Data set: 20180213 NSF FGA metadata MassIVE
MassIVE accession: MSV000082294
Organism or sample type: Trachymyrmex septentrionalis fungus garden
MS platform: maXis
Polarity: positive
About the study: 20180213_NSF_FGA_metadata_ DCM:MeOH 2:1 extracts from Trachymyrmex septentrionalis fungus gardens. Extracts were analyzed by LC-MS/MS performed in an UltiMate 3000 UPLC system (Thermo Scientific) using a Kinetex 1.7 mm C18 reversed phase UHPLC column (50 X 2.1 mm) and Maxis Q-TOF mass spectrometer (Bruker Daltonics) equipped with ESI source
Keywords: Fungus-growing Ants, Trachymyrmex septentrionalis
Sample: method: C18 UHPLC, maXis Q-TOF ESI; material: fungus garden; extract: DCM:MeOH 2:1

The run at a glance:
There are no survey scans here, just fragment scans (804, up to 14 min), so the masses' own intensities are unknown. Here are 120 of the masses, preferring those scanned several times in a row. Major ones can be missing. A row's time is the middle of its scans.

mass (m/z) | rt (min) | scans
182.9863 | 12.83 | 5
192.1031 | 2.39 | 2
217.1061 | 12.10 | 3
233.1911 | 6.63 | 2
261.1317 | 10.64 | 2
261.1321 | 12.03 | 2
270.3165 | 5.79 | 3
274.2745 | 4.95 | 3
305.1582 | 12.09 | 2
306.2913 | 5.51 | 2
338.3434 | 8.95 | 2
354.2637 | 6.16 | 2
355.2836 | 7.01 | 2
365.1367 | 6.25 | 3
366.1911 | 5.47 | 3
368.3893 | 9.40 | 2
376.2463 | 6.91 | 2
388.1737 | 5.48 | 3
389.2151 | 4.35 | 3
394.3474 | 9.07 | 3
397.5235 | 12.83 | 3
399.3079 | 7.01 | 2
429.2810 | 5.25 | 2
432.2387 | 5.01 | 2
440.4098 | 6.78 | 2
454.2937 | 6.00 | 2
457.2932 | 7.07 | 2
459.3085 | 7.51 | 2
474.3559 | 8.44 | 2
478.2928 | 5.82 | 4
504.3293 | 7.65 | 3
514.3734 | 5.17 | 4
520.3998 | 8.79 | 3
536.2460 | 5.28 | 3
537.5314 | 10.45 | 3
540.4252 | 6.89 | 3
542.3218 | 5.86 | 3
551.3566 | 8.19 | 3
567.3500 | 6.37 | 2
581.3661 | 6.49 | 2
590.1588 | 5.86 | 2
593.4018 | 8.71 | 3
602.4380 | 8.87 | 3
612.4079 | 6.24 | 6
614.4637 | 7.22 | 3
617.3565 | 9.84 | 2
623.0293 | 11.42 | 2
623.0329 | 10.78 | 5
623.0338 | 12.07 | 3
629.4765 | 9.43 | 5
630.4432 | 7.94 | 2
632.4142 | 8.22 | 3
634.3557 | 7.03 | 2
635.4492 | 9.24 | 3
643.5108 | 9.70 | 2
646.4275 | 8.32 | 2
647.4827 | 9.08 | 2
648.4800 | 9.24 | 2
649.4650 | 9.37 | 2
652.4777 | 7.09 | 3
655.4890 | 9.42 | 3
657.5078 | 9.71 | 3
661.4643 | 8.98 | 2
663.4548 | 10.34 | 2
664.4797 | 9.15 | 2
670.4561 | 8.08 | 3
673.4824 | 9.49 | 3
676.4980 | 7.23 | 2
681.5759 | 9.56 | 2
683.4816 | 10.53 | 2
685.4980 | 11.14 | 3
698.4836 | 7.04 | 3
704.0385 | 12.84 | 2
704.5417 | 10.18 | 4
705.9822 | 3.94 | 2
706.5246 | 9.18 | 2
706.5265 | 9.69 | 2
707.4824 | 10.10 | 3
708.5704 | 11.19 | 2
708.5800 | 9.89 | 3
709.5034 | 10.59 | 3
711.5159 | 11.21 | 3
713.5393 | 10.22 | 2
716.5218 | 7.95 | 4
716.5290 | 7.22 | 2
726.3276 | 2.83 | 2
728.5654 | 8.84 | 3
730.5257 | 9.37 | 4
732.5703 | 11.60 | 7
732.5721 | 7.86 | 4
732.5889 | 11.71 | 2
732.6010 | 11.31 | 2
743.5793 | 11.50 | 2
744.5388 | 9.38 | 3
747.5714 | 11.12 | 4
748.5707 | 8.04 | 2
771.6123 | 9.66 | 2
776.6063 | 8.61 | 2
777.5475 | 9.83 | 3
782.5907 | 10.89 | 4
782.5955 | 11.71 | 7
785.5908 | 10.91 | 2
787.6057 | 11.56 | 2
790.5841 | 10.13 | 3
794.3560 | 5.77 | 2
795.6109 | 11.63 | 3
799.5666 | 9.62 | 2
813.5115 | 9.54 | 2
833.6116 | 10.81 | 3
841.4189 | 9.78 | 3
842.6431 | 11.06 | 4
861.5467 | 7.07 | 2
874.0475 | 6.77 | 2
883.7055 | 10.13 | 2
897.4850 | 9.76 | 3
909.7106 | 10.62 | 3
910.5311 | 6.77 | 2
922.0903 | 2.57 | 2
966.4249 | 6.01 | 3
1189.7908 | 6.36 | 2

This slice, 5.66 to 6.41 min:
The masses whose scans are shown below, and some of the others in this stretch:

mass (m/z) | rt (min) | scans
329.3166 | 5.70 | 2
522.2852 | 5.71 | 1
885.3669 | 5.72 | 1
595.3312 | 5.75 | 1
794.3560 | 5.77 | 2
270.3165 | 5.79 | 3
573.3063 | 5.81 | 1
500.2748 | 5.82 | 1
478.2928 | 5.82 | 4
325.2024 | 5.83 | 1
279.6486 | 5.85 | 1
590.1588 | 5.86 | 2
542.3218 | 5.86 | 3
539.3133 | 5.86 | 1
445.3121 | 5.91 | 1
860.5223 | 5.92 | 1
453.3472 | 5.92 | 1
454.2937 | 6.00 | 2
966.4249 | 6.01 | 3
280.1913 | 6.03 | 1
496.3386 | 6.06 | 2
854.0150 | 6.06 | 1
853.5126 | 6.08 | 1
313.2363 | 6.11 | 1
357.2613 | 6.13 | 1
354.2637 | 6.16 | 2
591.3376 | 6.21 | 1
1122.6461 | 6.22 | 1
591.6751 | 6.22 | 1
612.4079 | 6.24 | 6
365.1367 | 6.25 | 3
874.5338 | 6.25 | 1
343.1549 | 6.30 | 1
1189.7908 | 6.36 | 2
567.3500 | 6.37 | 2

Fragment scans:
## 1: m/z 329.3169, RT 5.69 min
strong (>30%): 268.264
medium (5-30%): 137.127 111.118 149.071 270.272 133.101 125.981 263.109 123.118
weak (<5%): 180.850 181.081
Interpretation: Ion formula probably C19H41N2O2+. This scan alone may not settle the call. Estimated probability 0.79.
Structure candidates for C19H40N2O2 [M+H]+, most likely first: N,N-dimethyl-3-(tetradecanoylamino)propan-1-amine oxide, CCCCCCCCCCCCCC(=O)NCCC[N+](C)(C)[O-] 0.13 | other 0.87

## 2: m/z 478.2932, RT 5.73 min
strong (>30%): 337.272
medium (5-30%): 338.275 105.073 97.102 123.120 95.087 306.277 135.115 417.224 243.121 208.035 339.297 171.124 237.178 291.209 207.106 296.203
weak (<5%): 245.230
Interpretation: Fragments: 337.272 C21H37O3+, 306.277 C20H36NO+, 208.035 C6H11NO5P+, 97.102 C7H13+. lysophosphatidylethanolamine; LPE 18:2; C23H44NO7P; [M+H]+. The chain is known only by its carbons and double bonds.

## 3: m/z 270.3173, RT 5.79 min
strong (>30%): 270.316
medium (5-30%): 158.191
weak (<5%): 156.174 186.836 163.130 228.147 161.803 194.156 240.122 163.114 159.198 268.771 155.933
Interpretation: Composition C18H40N+; not identified further. This scan alone may not settle the call. Estimated probability 0.95.

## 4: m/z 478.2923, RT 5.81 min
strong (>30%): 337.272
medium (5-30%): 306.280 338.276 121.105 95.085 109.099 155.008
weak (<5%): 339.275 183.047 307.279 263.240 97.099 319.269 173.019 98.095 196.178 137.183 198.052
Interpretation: Lipid: LPE 18:2 (C23H44NO7P, [M+H]+). The chain is known only by its carbons and double bonds.

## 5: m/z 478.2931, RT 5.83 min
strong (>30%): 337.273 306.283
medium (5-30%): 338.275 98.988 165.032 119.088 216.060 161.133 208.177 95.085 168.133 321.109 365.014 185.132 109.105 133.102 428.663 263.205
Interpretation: lysophosphatidylethanolamine; LPE 18:2; C23H44NO7P; [M+H]+.

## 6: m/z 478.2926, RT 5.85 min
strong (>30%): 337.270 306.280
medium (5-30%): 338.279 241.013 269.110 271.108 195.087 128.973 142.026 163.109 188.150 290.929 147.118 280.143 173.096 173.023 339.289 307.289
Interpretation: Fragments are those of a lysophosphatidylethanolamine. Mass fits LPE 18:2, C23H44NO7P, as [M+H]+.

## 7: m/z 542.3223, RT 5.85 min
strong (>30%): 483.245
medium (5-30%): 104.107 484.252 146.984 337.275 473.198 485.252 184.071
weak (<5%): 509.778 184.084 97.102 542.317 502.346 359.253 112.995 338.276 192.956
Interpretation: C26H50NNaO7P+; most likely C26H50NO7P as [M+Na]+. No structure assigned. Estimated probability 0.95.

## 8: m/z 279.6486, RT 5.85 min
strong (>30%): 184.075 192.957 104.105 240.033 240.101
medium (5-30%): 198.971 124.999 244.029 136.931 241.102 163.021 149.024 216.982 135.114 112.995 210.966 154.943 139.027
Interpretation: Unassigned.

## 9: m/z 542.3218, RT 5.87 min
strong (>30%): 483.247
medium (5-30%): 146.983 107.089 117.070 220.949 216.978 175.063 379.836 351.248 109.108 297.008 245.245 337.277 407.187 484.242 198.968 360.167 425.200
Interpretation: Assigned product ions: 483.247 C25H40O7P+, 245.245 C15H33O2+, 146.983 C4H4O4P+, 117.070 C9H9+. Ion formula probably C28H49NO7P+. Estimated probability 0.86. Likely class: Glycerophospholipids.

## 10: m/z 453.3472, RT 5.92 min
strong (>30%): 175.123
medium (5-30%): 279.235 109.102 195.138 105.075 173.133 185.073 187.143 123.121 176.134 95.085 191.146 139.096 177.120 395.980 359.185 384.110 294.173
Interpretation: Low-mass fragments fit 173.133 C13H17+, 109.102 C8H13+, 95.085 C7H11+.

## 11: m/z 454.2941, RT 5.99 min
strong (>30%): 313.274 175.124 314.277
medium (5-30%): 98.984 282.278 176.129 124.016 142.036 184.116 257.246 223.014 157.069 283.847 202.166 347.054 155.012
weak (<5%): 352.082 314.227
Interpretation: Level 3: LPE 16:0 | C21H44NO7P | [M+H]+. Branching and the place of the chain on the backbone are not determined.

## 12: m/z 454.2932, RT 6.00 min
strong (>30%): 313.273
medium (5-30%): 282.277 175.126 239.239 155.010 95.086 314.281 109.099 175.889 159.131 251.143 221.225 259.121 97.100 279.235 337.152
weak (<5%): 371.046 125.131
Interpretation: Lipid: LPE 16:0 (C21H44NO7P, [M+H]+).

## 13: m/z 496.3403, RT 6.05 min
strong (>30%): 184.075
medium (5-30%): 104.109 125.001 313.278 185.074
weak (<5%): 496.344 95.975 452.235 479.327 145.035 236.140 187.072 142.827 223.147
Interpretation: Composition C24H51NO7P+; not identified further. Estimated probability 0.99.

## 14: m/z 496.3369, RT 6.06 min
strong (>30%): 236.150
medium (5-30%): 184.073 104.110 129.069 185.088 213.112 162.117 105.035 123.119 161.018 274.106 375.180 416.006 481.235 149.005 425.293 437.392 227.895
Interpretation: Ion formula probably C24H51NO7P+.

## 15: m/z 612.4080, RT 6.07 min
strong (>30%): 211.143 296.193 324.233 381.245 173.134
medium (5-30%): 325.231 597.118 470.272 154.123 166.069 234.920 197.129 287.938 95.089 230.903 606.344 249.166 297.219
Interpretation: Ion formula probably C29H54N7O7+. This scan alone may not settle the call. Estimated probability 0.86.

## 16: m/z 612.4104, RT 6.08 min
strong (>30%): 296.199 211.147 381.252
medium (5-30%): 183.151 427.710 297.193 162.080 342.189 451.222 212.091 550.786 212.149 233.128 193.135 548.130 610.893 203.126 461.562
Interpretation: Ion formula probably C29H54N7O7+. This scan alone may not settle the call. Estimated probability 0.82.

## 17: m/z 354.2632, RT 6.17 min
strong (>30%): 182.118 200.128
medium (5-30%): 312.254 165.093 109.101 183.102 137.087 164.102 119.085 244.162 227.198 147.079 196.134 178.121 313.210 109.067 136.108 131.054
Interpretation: Fragment formulas: 312.254 C18H34NO3+, 200.128 C10H18NO3+, 182.118 C10H16NO2+, 109.101 C8H13+. Composition C20H36NO4+; not identified further. Estimated probability 0.99.

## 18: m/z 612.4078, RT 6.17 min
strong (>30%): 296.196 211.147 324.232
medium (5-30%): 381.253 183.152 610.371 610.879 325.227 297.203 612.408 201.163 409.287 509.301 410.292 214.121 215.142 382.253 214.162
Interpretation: Composition C29H54N7O7+; not identified further. Estimated probability 0.90.

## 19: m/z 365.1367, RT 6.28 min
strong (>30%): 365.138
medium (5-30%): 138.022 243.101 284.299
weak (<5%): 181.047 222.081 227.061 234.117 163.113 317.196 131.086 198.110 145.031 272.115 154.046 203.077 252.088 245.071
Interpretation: Composition C20H22NaO5+; not identified further. This ion alone may not settle the call.

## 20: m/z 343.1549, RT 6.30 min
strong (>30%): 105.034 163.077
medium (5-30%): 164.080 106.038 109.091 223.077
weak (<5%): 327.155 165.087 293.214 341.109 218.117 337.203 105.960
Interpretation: [M+H]+ of C20H22O5; a weak lead is Di(propylene glycol) dibenzoate, CC(COCC(C)OC(=O)c1ccccc1)OC(=O)c1ccccc1 or something close to it. This scan alone may not settle the call. Estimated probability 0.69.
Structure candidates for C20H22O5 [M+H]+, most likely first: Di(propylene glycol) dibenzoate, CC(COCC(C)OC(=O)c1ccccc1)OC(=O)c1ccccc1 0.39 | 3-(3-benzoyloxypropoxy)propyl benzoate, O=C(OCCCOCCCOC(=O)c1ccccc1)c1ccccc1 0.09 | 2-(2-benzoyloxypropoxy)propyl benzoate, CC(COC(=O)c1ccccc1)OCC(C)OC(=O)c1ccccc1 0.08 | 3-(2-benzoyloxypropoxy)propyl benzoate, CC(COCCCOC(=O)c1ccccc1)OC(=O)c1ccccc1 0.08 | other 0.36

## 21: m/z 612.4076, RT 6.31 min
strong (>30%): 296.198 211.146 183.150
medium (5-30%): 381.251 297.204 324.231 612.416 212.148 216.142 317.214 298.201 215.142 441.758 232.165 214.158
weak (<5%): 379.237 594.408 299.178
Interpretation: Composition C29H54N7O7+; not identified further. Estimated probability 0.90.

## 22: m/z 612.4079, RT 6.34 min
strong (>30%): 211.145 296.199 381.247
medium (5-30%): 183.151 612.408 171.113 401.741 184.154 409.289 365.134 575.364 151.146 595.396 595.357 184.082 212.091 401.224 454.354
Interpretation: Ion formula probably C29H54N7O7+. This scan alone may not settle the call. Estimated probability 0.88.

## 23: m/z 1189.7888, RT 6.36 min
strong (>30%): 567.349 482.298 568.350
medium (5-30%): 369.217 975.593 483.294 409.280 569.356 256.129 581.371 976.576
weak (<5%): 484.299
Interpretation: Ion formula probably C59H105N12O13+. Much of the strong signal is not assigned to this ion.

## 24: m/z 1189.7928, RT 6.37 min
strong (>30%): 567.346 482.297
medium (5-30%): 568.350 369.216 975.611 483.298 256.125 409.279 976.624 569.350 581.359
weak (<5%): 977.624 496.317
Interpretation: Ion formula probably C59H105N12O13+. Much of the strong signal is not assigned to this ion.

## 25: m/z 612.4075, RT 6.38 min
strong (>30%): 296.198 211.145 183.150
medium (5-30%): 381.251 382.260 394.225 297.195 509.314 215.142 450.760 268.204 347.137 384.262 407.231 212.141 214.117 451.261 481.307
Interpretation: Ion formula probably C29H54N7O7+. This scan alone may not settle the call. Estimated probability 0.88.

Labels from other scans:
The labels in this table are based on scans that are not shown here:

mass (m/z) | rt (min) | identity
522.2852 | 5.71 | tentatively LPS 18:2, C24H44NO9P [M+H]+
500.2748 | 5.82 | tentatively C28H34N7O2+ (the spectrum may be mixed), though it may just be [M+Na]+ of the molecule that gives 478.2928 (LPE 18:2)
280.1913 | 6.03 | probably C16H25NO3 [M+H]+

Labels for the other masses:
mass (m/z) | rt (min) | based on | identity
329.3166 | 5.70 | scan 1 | tentatively C19H41N2O2+
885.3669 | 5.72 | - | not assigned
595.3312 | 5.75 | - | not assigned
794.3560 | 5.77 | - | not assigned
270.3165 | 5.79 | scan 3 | probably C18H40N+
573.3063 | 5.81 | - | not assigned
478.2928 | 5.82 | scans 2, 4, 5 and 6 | LPE 18:2, C23H44NO7P [M+H]+
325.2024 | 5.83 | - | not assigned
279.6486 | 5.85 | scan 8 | not assigned
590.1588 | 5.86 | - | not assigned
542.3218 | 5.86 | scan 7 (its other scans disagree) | probably C26H50NO7P [M+Na]+
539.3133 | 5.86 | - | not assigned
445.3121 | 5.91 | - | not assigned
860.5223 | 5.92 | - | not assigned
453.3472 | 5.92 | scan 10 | not assigned
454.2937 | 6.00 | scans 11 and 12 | LPE 16:0, C21H44NO7P [M+H]+
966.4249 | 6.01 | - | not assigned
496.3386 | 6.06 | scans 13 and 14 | C24H51NO7P+
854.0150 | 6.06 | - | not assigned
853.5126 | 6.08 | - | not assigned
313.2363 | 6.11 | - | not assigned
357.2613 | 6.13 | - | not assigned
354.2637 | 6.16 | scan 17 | C20H36NO4+
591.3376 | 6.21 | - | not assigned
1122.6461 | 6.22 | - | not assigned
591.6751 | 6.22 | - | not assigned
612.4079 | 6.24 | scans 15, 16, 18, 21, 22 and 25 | tentatively C29H54N7O7+
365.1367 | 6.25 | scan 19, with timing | probably [M+Na]+ of the molecule that gives 343.1549 (tentatively Di(propylene glycol) dibenzoate or an isomer), usually a lab contaminant
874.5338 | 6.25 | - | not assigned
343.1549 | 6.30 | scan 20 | tentatively Di(propylene glycol) dibenzoate or an isomer, C20H22O5 [M+H]+, usually a lab contaminant
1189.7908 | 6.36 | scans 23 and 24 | tentatively C59H105N12O13+ (the spectrum may be mixed)
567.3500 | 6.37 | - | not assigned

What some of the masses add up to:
- At 6.30 min, 2 masses probably come from one molecule, tentatively Di(propylene glycol) dibenzoate or an isomer (C20H22O5), usually a lab contaminant: 343.1549 [M+H]+ and 365.1367 [M+Na]+.